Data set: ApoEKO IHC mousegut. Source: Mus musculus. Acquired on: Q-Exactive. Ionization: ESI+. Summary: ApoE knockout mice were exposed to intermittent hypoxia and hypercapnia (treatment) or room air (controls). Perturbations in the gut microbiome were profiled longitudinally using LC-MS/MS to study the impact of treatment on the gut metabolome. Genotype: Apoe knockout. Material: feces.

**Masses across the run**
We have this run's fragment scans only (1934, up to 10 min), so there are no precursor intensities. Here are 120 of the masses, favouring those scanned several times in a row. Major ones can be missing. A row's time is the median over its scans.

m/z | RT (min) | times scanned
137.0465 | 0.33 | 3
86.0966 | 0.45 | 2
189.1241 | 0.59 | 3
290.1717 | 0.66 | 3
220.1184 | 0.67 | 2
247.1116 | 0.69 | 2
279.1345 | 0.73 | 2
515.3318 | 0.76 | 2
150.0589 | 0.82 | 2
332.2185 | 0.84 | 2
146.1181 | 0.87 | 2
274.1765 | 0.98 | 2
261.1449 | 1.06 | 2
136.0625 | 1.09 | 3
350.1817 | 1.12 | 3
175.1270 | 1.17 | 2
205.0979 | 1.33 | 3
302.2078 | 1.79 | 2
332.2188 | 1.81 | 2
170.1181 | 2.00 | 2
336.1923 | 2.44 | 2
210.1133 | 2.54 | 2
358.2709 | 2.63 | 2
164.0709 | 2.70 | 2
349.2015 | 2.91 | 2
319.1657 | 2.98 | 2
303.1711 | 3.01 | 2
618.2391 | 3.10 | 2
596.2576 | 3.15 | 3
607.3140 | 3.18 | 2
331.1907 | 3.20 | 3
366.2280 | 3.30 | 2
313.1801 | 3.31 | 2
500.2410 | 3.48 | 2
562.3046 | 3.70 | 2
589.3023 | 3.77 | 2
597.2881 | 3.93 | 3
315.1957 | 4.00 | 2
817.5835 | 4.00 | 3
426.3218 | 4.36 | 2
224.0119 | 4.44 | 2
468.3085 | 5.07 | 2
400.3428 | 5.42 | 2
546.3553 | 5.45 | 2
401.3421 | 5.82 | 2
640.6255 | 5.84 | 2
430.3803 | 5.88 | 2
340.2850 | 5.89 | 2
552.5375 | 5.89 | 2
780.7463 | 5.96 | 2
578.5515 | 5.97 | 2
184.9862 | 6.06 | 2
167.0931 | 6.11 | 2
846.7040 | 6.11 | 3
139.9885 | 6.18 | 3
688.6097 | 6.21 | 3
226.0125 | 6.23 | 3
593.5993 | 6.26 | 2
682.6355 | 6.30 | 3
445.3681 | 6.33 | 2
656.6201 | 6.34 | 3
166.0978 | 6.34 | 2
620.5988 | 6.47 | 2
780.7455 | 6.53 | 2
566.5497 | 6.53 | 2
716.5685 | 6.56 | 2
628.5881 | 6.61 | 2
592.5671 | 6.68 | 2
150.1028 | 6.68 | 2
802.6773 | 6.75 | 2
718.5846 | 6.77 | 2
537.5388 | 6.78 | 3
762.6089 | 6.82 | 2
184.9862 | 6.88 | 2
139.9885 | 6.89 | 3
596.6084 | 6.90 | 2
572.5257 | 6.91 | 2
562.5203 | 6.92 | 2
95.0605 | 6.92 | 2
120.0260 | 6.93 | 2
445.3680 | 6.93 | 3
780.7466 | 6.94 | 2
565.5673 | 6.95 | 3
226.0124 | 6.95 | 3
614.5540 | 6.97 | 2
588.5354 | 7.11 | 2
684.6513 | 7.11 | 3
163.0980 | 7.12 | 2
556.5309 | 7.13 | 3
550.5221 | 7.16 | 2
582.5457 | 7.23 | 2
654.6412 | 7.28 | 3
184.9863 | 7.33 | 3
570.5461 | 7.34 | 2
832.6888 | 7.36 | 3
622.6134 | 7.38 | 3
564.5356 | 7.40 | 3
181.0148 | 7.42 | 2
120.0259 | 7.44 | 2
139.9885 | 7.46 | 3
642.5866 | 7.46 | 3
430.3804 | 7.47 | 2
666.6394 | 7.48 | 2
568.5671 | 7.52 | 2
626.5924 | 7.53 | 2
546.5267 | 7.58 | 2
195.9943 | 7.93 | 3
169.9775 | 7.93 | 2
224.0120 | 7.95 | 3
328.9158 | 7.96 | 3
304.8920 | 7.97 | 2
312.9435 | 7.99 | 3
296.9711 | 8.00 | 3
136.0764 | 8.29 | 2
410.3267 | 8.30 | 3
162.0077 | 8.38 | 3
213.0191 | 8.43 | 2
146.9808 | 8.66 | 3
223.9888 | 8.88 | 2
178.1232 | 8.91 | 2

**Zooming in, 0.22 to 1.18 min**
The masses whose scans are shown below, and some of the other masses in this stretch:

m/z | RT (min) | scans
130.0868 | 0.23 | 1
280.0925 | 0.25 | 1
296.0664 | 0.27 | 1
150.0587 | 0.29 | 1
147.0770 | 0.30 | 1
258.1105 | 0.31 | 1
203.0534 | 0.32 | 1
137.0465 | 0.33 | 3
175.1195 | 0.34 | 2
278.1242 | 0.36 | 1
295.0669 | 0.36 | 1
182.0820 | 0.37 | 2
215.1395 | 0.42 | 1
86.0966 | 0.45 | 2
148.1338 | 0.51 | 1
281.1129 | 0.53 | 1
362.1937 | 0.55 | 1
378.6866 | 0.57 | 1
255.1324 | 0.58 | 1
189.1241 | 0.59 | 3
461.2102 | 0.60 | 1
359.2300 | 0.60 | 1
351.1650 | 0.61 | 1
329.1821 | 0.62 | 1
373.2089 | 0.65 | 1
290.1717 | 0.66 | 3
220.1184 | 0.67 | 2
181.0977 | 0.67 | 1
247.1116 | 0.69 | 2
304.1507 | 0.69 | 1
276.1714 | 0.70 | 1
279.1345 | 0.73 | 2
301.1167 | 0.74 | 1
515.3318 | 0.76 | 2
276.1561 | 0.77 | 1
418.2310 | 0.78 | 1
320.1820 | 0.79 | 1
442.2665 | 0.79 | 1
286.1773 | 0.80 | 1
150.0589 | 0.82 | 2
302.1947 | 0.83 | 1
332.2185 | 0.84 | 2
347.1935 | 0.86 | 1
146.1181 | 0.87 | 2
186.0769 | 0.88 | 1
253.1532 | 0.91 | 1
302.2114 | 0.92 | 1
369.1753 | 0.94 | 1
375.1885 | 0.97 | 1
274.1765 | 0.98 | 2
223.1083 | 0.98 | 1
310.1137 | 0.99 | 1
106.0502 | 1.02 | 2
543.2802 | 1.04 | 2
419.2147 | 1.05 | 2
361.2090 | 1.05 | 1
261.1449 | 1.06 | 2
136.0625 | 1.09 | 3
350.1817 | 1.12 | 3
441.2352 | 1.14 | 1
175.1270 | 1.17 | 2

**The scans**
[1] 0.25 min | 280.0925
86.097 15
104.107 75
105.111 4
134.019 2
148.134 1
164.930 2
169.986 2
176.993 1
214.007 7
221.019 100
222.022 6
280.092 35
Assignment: [M+Na]+ of C8H20NO6P: Glycero-3-phosphocholine, C[N+](C)(C)CCOP(=O)([O-])OCC(O)CO. Confidence 0.97. Likely class: Glycerophospholipids.
Assigned peaks:
86.097 = C5H12N+
104.107 = C5H14NO+ choline
221.019 = C5H11NaO6P+ (piece *CCOP(=O)([O-])OCC(O)CO)
280.092 = precursor
Ranked candidates for C8H20NO6P [M+Na]+:
Glycero-3-phosphocholine, C[N+](C)(C)CCOP(=O)([O-])OCC(O)CO: 97%
none of these: 3%

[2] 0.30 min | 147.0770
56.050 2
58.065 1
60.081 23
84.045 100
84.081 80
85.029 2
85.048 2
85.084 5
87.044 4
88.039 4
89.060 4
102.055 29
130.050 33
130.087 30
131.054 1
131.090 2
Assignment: Likely Glutamine, NC(=O)CCC(N)C(=O)O (C5H10N2O3, [M+H]+). Confidence 0.87. Likely class: Carboxylic acids and derivatives.
Assigned peaks:
60.081 = C3H10N+
84.045 = C4H6NO+
89.060 = C4H9O2+
102.055 = C4H8NO2+
130.050 = C5H8NO3+
Ranked candidates for C5H10N2O3 [M+H]+:
Glutamine, NC(=O)CCC(N)C(=O)O: 87%
none of these: 13%

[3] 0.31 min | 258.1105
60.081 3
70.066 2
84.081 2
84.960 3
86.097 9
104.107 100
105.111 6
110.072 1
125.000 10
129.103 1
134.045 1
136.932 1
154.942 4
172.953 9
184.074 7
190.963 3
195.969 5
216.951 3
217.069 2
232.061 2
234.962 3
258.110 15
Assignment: Appears at about the same time as scan 1, and the two masses fit one molecule, C8H20NO6P, as [M+Na]+ there and [M+H]+ here. Going by this scan only: Fragments with one fitting formula: 104.107 C5H14NO+, 86.097 C5H12N+. Often a marker: 104.107 (choline); isomers are possible. Candidate ion formulas, none certain: C8H21NO6P+ 0.44. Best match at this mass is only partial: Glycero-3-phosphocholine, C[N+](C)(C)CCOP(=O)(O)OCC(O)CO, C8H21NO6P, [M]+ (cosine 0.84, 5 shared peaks).

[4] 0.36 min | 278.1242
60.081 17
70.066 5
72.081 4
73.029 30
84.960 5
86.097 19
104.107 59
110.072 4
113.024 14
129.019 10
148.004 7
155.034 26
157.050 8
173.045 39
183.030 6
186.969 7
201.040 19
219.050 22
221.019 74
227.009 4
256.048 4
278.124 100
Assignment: The ion is C11H20NO7+. Confidence 0.91.
Assigned peaks:
60.081 = C3H10N+
70.066 = C4H8N+
72.081 = C4H10N+
73.029 = C3H5O2+
86.097 = C5H12N+
104.107 = C5H14NO+
113.024 = C5H5O3+
129.019 = C5H5O4+
157.050 = C7H9O4+
173.045 = C7H9O5+
183.030 = C8H7O5+
201.040 = C8H9O6+
219.050 = C8H11O7+
278.124 = precursor

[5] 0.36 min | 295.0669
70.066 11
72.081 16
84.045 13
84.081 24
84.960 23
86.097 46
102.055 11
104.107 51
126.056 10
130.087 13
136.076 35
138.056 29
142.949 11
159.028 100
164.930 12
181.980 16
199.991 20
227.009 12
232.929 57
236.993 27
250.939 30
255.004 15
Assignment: Fragments with one fitting formula: 138.056 C7H8NO2+, 126.056 C6H8NO2+, 102.055 C4H8NO2+, 86.097 C5H12N+, 84.081 C5H10N+, 84.045 C4H6NO+, 72.081 C4H10N+, 70.066 C4H8N+. Often a marker: 86.097 (leucine or isoleucine immonium), 84.081 (lysine or pipecolate immonium); isomers are possible. Formula: undetermined. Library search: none.

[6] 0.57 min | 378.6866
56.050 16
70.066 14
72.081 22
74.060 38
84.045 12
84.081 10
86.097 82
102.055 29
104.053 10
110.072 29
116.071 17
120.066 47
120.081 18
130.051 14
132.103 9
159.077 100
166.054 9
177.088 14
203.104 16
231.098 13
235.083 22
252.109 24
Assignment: Fragments with one fitting formula: 159.077 C6H11N2O3+, 132.103 C6H14NO2+, 130.051 C5H8NO3+, 120.081 C8H10N+, 120.066 C4H10NO3+, 116.071 C5H10NO2+, 110.072 C5H8N3+, 102.055 C4H8NO2+, 86.097 C5H12N+, 84.081 C5H10N+, 84.045 C4H6NO+, 74.060 C3H8NO+, 72.081 C4H10N+, 70.066 C4H8N+, 56.050 C3H6N+. Often a marker: 120.081 (phenylalanine immonium), 110.072 (histidine immonium), 86.097 (leucine or isoleucine immonium); isomers are possible. Formula: undetermined. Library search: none.

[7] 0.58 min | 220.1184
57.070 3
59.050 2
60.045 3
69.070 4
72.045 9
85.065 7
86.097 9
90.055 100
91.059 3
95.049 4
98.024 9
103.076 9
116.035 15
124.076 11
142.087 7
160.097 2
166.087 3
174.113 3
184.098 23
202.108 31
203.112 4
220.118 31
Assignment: Level 2: pantothenic acid | C9H17NO5 | [M+H]+ | CC(C)(CO)C(O)C(=O)NCCC(=O)O. (Organic oxygen compounds / Organooxygen compounds).
Assigned peaks:
57.070 = C4H9+
59.050 = C3H7O+
69.070 = C5H9+
72.045 = C3H6NO+
85.065 = C5H9O+
86.097 = C5H12N+
90.055 = C3H8NO2+
95.049 = C6H7O+
98.024 = C4H4NO2+
103.076 = C5H11O2+ (piece *C(O)C(C)(C)CO)
116.035 = C4H6NO3+ (piece *C(=O)NCCC(=O)O)
124.076 = C7H10NO+
142.087 = C7H12NO2+
160.097 = C7H14NO3+ (piece *CNC(=O)C(O)C(C)(C)CO)
166.087 = C9H12NO2+
174.113 = C8H16NO3+
184.098 = C9H14NO3+
202.108 = C9H16NO4+
220.118 = precursor

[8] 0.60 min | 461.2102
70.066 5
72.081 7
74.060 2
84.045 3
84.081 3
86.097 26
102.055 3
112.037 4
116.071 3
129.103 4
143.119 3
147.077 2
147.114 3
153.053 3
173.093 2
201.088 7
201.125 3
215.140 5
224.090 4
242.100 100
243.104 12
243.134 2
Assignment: Elutes with scan 7, and together they fit one molecule, C9H17NO5, as [M+H]+ there and [2M+Na]+ here. So this ion is probably C18H34N2NaO10+.
Assigned peaks:
70.066 = C4H8N+
72.081 = C4H10N+
86.097 = C5H12N+
129.103 = C6H13N2O+
201.088 = C8H13N2O4+
215.140 = C10H19N2O3+
224.090 = C9H15NNaO4+
242.100 = C9H17NNaO5+

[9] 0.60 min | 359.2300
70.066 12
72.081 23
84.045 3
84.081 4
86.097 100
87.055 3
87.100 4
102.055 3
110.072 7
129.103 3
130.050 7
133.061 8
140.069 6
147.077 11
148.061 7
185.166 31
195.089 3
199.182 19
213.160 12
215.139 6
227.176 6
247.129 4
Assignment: C16H31N4O5+; most likely C16H30N4O5 as [M+H]+. No structure assigned. Confidence 0.95. Likely class: Polypeptides.
Assigned peaks:
70.066 = C4H8N+
72.081 = C4H10N+
86.097 = C5H12N+
110.072 = C5H8N3+
130.050 = C5H8NO3+
133.061 = C4H9N2O3+
147.077 = C5H11N2O3+
148.061 = C5H10NO4+
185.166 = C10H21N2O+
199.182 = C11H23N2O+
213.160 = C11H21N2O2+
215.139 = C10H19N2O3+
227.176 = C12H23N2O2+
247.129 = C10H19N2O5+

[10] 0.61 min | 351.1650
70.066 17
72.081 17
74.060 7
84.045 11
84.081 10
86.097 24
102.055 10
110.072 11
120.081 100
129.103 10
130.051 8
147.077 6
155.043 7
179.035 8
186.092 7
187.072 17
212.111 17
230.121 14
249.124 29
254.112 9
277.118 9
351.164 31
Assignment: C14H24N4NaO5+; most likely C14H24N4O5 as [M+Na]+. No structure assigned. Another ion of the same compound would help confirm this. Confidence 0.91.
Assigned peaks:
70.066 = C4H8N+
72.081 = C4H10N+
74.060 = C3H8NO+
84.045 = C4H6NO+
84.081 = C5H10N+
86.097 = C5H12N+
102.055 = C4H8NO2+
110.072 = C5H8N3+
120.081 = C8H10N+
129.103 = C6H13N2O+
130.051 = C5H8NO3+
147.077 = C5H11N2O3+
155.043 = C4H8N2NaO3+
179.035 = C9H7O4+
186.092 = C12H12NO+
187.072 = C7H11N2O4+
249.124 = C13H17N2O3+
254.112 = C9H17N3NaO4+
277.118 = C14H17N2O4+
351.164 = precursor

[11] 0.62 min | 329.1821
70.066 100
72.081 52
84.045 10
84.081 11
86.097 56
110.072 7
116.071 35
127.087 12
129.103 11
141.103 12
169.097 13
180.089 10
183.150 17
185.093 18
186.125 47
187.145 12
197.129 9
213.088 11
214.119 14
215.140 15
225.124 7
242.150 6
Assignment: Comes out with scan 10, and the two masses fit one molecule, C14H24N4O5, as [M+Na]+ there and [M+H]+ here. So this ion is probably C14H25N4O5+.
Assigned peaks:
70.066 = C4H8N+
72.081 = C4H10N+
84.045 = C4H6NO+
84.081 = C5H10N+
86.097 = C5H12N+
110.072 = C5H8N3+
116.071 = C5H10NO2+
127.087 = C6H11N2O+
129.103 = C6H13N2O+
141.103 = C7H13N2O+
169.097 = C8H13N2O2+
183.150 = C10H19N2O+
185.093 = C8H13N2O3+
186.125 = C8H16N3O2+
187.145 = C9H19N2O2+
197.129 = C10H17N2O2+
213.088 = C9H13N2O4+
214.119 = C9H16N3O3+
215.140 = C10H19N2O3+
225.124 = C11H17N2O3+
242.150 = C11H20N3O3+
Ranked candidates for C14H24N4O5 [M+H]+:
Asn-Val-Pro, CC(C)C(NC(=O)C(N)CC(N)=O)C(=O)N1CCCC1C(=O)O: 48%
none of these: 52%

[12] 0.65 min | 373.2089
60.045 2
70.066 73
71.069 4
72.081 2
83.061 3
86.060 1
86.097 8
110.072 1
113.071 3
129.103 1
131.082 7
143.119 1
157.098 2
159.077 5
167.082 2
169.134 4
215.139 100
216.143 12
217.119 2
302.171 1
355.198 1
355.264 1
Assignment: C16H29N4O6+; most likely C16H28N4O6 as [M+H]+. No structure assigned. Confidence 1.00. Likely class: Polypeptides.
Assigned peaks:
70.066 = C4H8N+
86.097 = C5H12N+
131.082 = C5H11N2O2+
159.077 = C6H11N2O3+
215.139 = C10H19N2O3+
Ranked candidates for C16H28N4O6 [M+H]+:
CC(NC(=O)C(N)CO)C(=O)N1CCCC1C(=O)NC(C(=O)O)C(C)C (in silico): 6%
CC(N)C(=O)NC(CO)C(=O)N1CCCC1C(=O)NC(C(=O)O)C(C)C (in silico): 6%
none of these: 88%

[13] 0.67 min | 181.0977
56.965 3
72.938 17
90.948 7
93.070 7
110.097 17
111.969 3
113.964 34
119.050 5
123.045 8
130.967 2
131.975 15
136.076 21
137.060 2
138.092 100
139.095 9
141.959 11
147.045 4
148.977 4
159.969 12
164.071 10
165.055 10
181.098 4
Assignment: The ion is C9H13N2O2+. Confidence 0.92.
Assigned peaks:
93.070 = C7H9+
110.097 = C7H12N+
119.050 = C8H7O+
123.045 = C7H7O2+
136.076 = C8H10NO+
138.092 = C8H12NO+
164.071 = C9H10NO2+
181.098 = precursor

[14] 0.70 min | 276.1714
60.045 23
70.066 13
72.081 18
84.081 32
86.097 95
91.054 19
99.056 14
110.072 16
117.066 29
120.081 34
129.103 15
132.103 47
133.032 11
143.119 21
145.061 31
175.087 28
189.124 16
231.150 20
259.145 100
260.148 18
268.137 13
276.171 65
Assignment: The ion is C15H22N3O2+. Confidence 0.98. Likely class: Carboxylic acids and derivatives.
Assigned peaks:
60.045 = C2H6NO+
70.066 = C4H8N+
72.081 = C4H10N+
84.081 = C5H10N+
86.097 = C5H12N+
91.054 = C7H7+
99.056 = C4H7N2O+
110.072 = C5H8N3+
117.066 = C4H9N2O2+
120.081 = C8H10N+
129.103 = C6H13N2O+
132.103 = C6H14NO2+
143.119 = C7H15N2O+
175.087 = C10H11N2O+
231.150 = C14H19N2O+
259.145 = C15H19N2O2+
276.171 = precursor
Ranked candidates for C15H21N3O2 [M+H]+:
3-(4-aminobutyl)-6-benzylpiperazine-2,5-dione, NCCCCC1NC(=O)C(Cc2ccccc2)NC1=O: 11%
none of these: 89%

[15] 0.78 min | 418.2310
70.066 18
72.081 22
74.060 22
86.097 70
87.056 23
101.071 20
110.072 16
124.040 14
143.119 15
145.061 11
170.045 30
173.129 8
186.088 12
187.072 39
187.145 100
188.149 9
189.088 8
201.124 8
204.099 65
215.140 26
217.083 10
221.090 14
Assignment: C17H32N5O7+; most likely C17H31N5O7 as [M+H]+. No structure assigned. Confidence 0.99. Likely class: Polypeptides.
Assigned peaks:
70.066 = C4H8N+
72.081 = C4H10N+
74.060 = C3H8NO+
86.097 = C5H12N+
87.056 = C3H7N2O+
101.071 = C4H9N2O+
110.072 = C5H8N3+
124.040 = C6H6NO2+
143.119 = C7H15N2O+
145.061 = C5H9N2O3+
170.045 = C7H8NO4+
173.129 = C8H17N2O2+
186.088 = C7H12N3O3+
187.072 = C7H11N2O4+
187.145 = C9H19N2O2+
189.088 = C7H13N2O4+
201.124 = C9H17N2O3+
204.099 = C7H14N3O4+
215.140 = C10H19N2O3+
217.083 = C8H13N2O5+
Ranked candidates for C17H31N5O7 [M+H]+:
CC(C)CC(NC(=O)C(N)C(C)O)C(=O)NC(CC(N)=O)C(=O)NC(C)C(=O)O (in silico): 10%
CCC(C)C(NC(=O)C(N)C(C)O)C(=O)NC(CC(N)=O)C(=O)NC(C)C(=O)O (in silico): 4%
none of these: 86%

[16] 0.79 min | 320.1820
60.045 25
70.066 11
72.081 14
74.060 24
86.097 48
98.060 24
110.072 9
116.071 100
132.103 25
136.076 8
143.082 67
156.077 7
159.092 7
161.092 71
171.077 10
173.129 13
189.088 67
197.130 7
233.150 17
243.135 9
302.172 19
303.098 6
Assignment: C13H26N3O6+; most likely C13H25N3O6 as [M+H]+. No structure assigned. Confidence 0.98. Likely class: Carboxylic acids and derivatives.
Assigned peaks:
60.045 = C2H6NO+
70.066 = C4H8N+
72.081 = C4H10N+
74.060 = C3H8NO+
86.097 = C5H12N+
98.060 = C5H8NO+
110.072 = C5H8N3+
116.071 = C5H10NO2+
132.103 = C6H14NO2+
136.076 = C8H10NO+
143.082 = C6H11N2O2+
156.077 = C6H10N3O2+
159.092 = C10H11N2+
161.092 = C6H13N2O3+
171.077 = C7H11N2O3+
173.129 = C8H17N2O2+
189.088 = C7H13N2O4+
197.130 = C10H17N2O2+
233.150 = C10H21N2O4+
243.135 = C11H19N2O4+
302.172 = C13H24N3O5+
Ranked candidates for C13H25N3O6 [M+H]+:
Ser-Thr-Ile, CCC(C)C(NC(=O)C(NC(=O)C(N)CO)C(C)O)C(=O)O: 11%
Ser-Thr-Leu, CC(C)CC(NC(=O)C(NC(=O)C(N)CO)C(C)O)C(=O)O: 10%
none of these: 79%

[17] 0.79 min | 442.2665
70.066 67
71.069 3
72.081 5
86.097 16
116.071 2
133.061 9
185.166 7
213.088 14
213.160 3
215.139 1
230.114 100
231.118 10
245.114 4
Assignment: C20H36N5O6+; most likely C20H35N5O6 as [M+H]+. No structure assigned. Confidence 1.00.
Assigned peaks:
70.066 = C4H8N+
72.081 = C4H10N+
86.097 = C5H12N+
133.061 = C4H9N2O3+
185.166 = C10H21N2O+
213.088 = C9H13N2O4+
230.114 = C9H16N3O4+
245.114 = C10H17N2O5+
Ranked candidates for C20H35N5O6 [M+H]+:
CC(C)CC(N)C(=O)NC(C(=O)N1CCCC1C(=O)NC(CC(N)=O)C(=O)O)C(C)C (in silico): 7%
CCC(C)C(N)C(=O)NC(C(=O)N1CCCC1C(=O)NC(CC(N)=O)C(=O)O)C(C)C (in silico): 4%
none of these: 89%

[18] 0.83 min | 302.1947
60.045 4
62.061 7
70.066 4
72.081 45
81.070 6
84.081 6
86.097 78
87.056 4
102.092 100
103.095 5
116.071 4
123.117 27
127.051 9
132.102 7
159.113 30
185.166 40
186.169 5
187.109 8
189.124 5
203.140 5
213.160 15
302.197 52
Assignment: C15H28NO5+; most likely C15H27NO5 as [M+H]+. No structure assigned. Confidence 0.70.
Assigned peaks:
62.061 = C2H8NO+
72.081 = C4H10N+
81.070 = C6H9+
84.081 = C5H10N+
86.097 = C5H12N+
102.092 = C5H12NO+
116.071 = C5H10NO2+
123.117 = C9H15+
132.102 = C6H14NO2+
302.197 = precursor

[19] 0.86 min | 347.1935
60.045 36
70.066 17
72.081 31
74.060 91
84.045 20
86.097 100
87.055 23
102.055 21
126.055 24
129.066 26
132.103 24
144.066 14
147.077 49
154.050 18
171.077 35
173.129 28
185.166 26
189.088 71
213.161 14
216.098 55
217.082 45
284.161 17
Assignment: C14H27N4O6+; most likely C14H26N4O6 as [M+H]+. No structure assigned. Confidence 0.83.
Assigned peaks:
60.045 = C2H6NO+
70.066 = C4H8N+
72.081 = C4H10N+
74.060 = C3H8NO+
84.045 = C4H6NO+
86.097 = C5H12N+
87.055 = C3H7N2O+
102.055 = C4H8NO2+
126.055 = C6H8NO2+
129.066 = C5H9N2O2+
132.103 = C6H14NO2+
144.066 = C6H10NO3+
147.077 = C5H11N2O3+
154.050 = C7H8NO3+
171.077 = C7H11N2O3+
173.129 = C8H17N2O2+
185.166 = C10H21N2O+
189.088 = C7H13N2O4+
213.161 = C11H21N2O2+
216.098 = C8H14N3O4+
217.082 = C8H13N2O5+
284.161 = C13H22N3O4+

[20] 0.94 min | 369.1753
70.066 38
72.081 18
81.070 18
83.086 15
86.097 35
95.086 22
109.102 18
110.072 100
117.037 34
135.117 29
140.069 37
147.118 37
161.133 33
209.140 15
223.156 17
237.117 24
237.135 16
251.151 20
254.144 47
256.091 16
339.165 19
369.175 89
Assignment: Elutes with scan 19, and the two masses fit one molecule, C14H26N4O6, as [M+H]+ there and [M+Na]+ here. So this ion is probably C14H26N4NaO6+.
Assigned peaks:
70.066 = C4H8N+
72.081 = C4H10N+
81.070 = C6H9+
83.086 = C6H11+
86.097 = C5H12N+
95.086 = C7H11+
109.102 = C8H13+
110.072 = C5H8N3+
135.117 = C10H15+
140.069 = C5H11NNaO2+
147.118 = C11H15+
161.133 = C12H17+
209.140 = C10H17N4O+
223.156 = C11H19N4O+
237.135 = C11H17N4O2+
251.151 = C12H19N4O2+
256.091 = C8H15N3NaO5+
339.165 = C13H24N4NaO5+
369.175 = precursor

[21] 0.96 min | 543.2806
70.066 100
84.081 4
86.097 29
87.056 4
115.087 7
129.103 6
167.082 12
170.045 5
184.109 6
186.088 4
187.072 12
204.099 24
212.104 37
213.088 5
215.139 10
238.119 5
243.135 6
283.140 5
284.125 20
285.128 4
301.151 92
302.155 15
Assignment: C23H39N6O9+; most likely C23H38N6O9 as [M+H]+. No structure assigned. Confidence 0.91.
Assigned peaks:
70.066 = C4H8N+
84.081 = C5H10N+
86.097 = C5H12N+
87.056 = C3H7N2O+
115.087 = C5H11N2O+
129.103 = C6H13N2O+
167.082 = C8H11N2O2+
170.045 = C7H8NO4+
184.109 = C8H14N3O2+
204.099 = C7H14N3O4+
212.104 = C9H14N3O3+
213.088 = C9H13N2O4+
215.139 = C10H19N2O3+
238.119 = C11H16N3O3+
243.135 = C11H19N2O4+
284.125 = C12H18N3O5+

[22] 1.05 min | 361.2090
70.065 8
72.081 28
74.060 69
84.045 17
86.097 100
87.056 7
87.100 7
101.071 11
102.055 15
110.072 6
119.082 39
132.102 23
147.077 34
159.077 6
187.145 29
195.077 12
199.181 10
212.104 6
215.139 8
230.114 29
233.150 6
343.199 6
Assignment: C15H29N4O6+; most likely C15H28N4O6 as [M+H]+. No structure assigned. Confidence 0.98.
Assigned peaks:
70.065 = C4H8N+
72.081 = C4H10N+
74.060 = C3H8NO+
84.045 = C4H6NO+
86.097 = C5H12N+
87.056 = C3H7N2O+
101.071 = C4H9N2O+
102.055 = C4H8NO2+
110.072 = C5H8N3+
119.082 = C4H11N2O2+
132.102 = C6H14NO2+
147.077 = C5H11N2O3+
159.077 = C6H11N2O3+
187.145 = C9H19N2O2+
195.077 = C9H11N2O3+
199.181 = C11H23N2O+
212.104 = C9H14N3O3+
215.139 = C10H19N2O3+
230.114 = C9H16N3O4+
233.150 = C10H21N2O4+
343.199 = C15H27N4O5+

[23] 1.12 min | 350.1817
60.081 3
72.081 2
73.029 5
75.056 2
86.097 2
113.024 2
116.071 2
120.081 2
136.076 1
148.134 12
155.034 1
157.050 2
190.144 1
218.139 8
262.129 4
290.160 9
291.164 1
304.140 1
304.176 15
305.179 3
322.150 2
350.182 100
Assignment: The ion is C15H28NO8+. Confidence 0.92. Likely class: Carboxylic acids and derivatives.
Assigned peaks:
60.081 = C3H10N+
72.081 = C4H10N+
73.029 = C3H5O2+
86.097 = C5H12N+
113.024 = C5H5O3+
116.071 = C5H10NO2+
120.081 = C8H10N+
136.076 = C8H10NO+
148.134 = C7H18NO2+
155.034 = C7H7O4+
157.050 = C7H9O4+
190.144 = C9H20NO3+
218.139 = C10H20NO4+
262.129 = C11H20NO6+
290.160 = C13H24NO6+
304.140 = C13H22NO7+
304.176 = C14H26NO6+
322.150 = C13H24NO8+
350.182 = precursor

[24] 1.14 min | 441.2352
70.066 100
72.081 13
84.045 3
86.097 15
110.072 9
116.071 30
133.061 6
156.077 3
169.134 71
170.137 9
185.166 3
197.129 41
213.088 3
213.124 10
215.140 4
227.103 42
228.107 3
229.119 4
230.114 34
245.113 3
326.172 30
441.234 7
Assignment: C20H33N4O7+; most likely C20H32N4O7 as [M+H]+. No structure assigned. Confidence 0.96. Likely class: Polypeptides.
Assigned peaks:
70.066 = C4H8N+
72.081 = C4H10N+
86.097 = C5H12N+
110.072 = C5H8N3+
116.071 = C5H10NO2+
133.061 = C4H9N2O3+
169.134 = C9H17N2O+
197.129 = C10H17N2O2+
213.124 = C10H17N2O3+
227.103 = C10H15N2O4+
230.114 = C9H16N3O4+
326.172 = C15H24N3O5+
441.234 = precursor
Ranked candidates for C20H32N4O7 [M+H]+:
CC(C)C(NC(=O)C1CCCN1)C(=O)NC(CCC(=O)O)C(=O)N1CCCC1C(=O)O (in silico): 22%
none of these: 78%

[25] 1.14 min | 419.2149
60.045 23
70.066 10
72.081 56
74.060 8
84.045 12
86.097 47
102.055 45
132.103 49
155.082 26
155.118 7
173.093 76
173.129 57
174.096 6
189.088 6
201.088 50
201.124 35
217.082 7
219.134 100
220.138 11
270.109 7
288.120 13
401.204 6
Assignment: C17H31N4O8+; most likely C17H30N4O8 as [M+H]+. No structure assigned. Confidence 0.97. Likely class: Polypeptides.
Assigned peaks:
60.045 = C2H6NO+
70.066 = C4H8N+
72.081 = C4H10N+
74.060 = C3H8NO+
84.045 = C4H6NO+
86.097 = C5H12N+
102.055 = C4H8NO2+
132.103 = C6H14NO2+
155.082 = C7H11N2O2+
155.118 = C8H15N2O+
173.093 = C7H13N2O3+
173.129 = C8H17N2O2+
189.088 = C7H13N2O4+
201.088 = C8H13N2O4+
201.124 = C9H17N2O3+
217.082 = C8H13N2O5+
219.134 = C9H19N2O4+
270.109 = C11H16N3O5+
288.120 = C11H18N3O6+
401.204 = C17H29N4O7+

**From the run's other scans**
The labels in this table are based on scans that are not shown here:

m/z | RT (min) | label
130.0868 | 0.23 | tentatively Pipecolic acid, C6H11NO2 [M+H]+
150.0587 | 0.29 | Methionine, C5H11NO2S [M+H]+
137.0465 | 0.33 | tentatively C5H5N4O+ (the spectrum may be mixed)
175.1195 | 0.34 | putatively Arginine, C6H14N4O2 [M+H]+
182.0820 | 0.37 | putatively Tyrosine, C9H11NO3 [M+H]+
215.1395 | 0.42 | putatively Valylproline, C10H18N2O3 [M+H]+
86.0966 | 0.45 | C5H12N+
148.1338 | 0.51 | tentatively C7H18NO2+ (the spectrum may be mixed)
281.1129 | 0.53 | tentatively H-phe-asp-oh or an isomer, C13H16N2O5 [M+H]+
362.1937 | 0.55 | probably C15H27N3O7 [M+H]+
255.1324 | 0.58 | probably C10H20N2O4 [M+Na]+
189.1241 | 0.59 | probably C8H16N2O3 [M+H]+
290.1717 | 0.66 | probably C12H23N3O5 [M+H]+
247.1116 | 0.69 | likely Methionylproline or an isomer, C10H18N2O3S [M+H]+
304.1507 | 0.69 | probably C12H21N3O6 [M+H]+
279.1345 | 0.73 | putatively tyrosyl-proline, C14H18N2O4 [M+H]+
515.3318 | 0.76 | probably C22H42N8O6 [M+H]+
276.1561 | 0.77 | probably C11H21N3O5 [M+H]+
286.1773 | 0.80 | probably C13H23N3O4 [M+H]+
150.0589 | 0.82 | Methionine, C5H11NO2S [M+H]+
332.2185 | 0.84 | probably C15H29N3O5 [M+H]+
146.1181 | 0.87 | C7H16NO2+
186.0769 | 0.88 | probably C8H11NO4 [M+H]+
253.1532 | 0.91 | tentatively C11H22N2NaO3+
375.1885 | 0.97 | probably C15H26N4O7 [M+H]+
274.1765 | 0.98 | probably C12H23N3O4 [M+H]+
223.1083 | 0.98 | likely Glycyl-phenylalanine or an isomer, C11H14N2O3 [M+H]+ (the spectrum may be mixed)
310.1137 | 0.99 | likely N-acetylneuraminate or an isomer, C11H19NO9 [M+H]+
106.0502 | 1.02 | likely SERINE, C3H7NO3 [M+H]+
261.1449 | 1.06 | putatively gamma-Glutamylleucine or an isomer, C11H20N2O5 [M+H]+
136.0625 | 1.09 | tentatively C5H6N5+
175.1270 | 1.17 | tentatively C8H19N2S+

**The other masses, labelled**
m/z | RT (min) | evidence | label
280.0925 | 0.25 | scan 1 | Glycero-3-phosphocholine, C8H20NO6P [M+Na]+
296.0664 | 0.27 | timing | probably [M+K]+ of the molecule that gives 280.0925 (Glycero-3-phosphocholine)
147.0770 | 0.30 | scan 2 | likely Glutamine, C5H10N2O3 [M+H]+
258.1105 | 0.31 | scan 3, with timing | probably [M+H]+ of the molecule that gives 280.0925 (Glycero-3-phosphocholine)
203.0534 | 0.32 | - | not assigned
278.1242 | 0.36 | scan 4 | C11H20NO7+
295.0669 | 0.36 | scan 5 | not assigned
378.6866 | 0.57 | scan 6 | not assigned
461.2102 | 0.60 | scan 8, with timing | probably [2M+Na]+ of the molecule that gives 220.1184 (putatively pantothenic acid)
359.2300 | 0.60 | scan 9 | probably C16H30N4O5 [M+H]+
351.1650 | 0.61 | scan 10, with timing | probably [M+Na]+ of the molecule that gives 329.1821 (C14H24N4O5)
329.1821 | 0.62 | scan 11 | probably C14H24N4O5 [M+H]+
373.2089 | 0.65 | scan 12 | probably C16H28N4O6 [M+H]+
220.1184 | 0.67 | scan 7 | putatively pantothenic acid, C9H17NO5 [M+H]+
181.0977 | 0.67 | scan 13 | C9H13N2O2+
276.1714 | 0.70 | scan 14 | C15H22N3O2+
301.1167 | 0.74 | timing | probably [M+Na]+ of the molecule that gives 279.1345 (putatively tyrosyl-proline)
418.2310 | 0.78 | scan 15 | probably C17H31N5O7 [M+H]+
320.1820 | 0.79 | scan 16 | probably C13H25N3O6 [M+H]+
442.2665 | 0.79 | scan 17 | probably C20H35N5O6 [M+H]+
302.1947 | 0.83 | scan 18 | probably C15H27NO5 [M+H]+
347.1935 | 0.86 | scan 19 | probably C14H26N4O6 [M+H]+
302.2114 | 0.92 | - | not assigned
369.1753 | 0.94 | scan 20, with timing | probably [M+Na]+ of the molecule that gives 347.1935 (C14H26N4O6)
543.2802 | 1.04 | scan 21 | probably C23H38N6O9 [M+H]+
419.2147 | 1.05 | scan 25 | probably C17H30N4O8 [M+H]+
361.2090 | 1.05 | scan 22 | probably C15H28N4O6 [M+H]+
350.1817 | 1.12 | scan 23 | C15H28NO8+
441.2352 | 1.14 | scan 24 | probably C20H32N4O7 [M+H]+

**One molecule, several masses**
- At 0.25 min, 3 masses probably come from one molecule, Glycero-3-phosphocholine (C8H20NO6P): 280.0925 [M+Na]+, 258.1105 [M+H]+ and 296.0664 [M+K]+.
- At 0.62 min, 2 masses probably come from one molecule, C14H24N4O5: 329.1821 [M+H]+ and 351.1650 [M+Na]+.
- At 0.67 min, 2 masses probably come from one molecule, putatively pantothenic acid (C9H17NO5): 220.1184 [M+H]+ and 461.2102 [2M+Na]+.
- At 0.73 min, 2 masses probably come from one molecule, putatively tyrosyl-proline (C14H18N2O4): 279.1345 [M+H]+ and 301.1167 [M+Na]+.
- At 0.86 min, 2 masses probably come from one molecule, C14H26N4O6: 347.1935 [M+H]+ and 369.1753 [M+Na]+.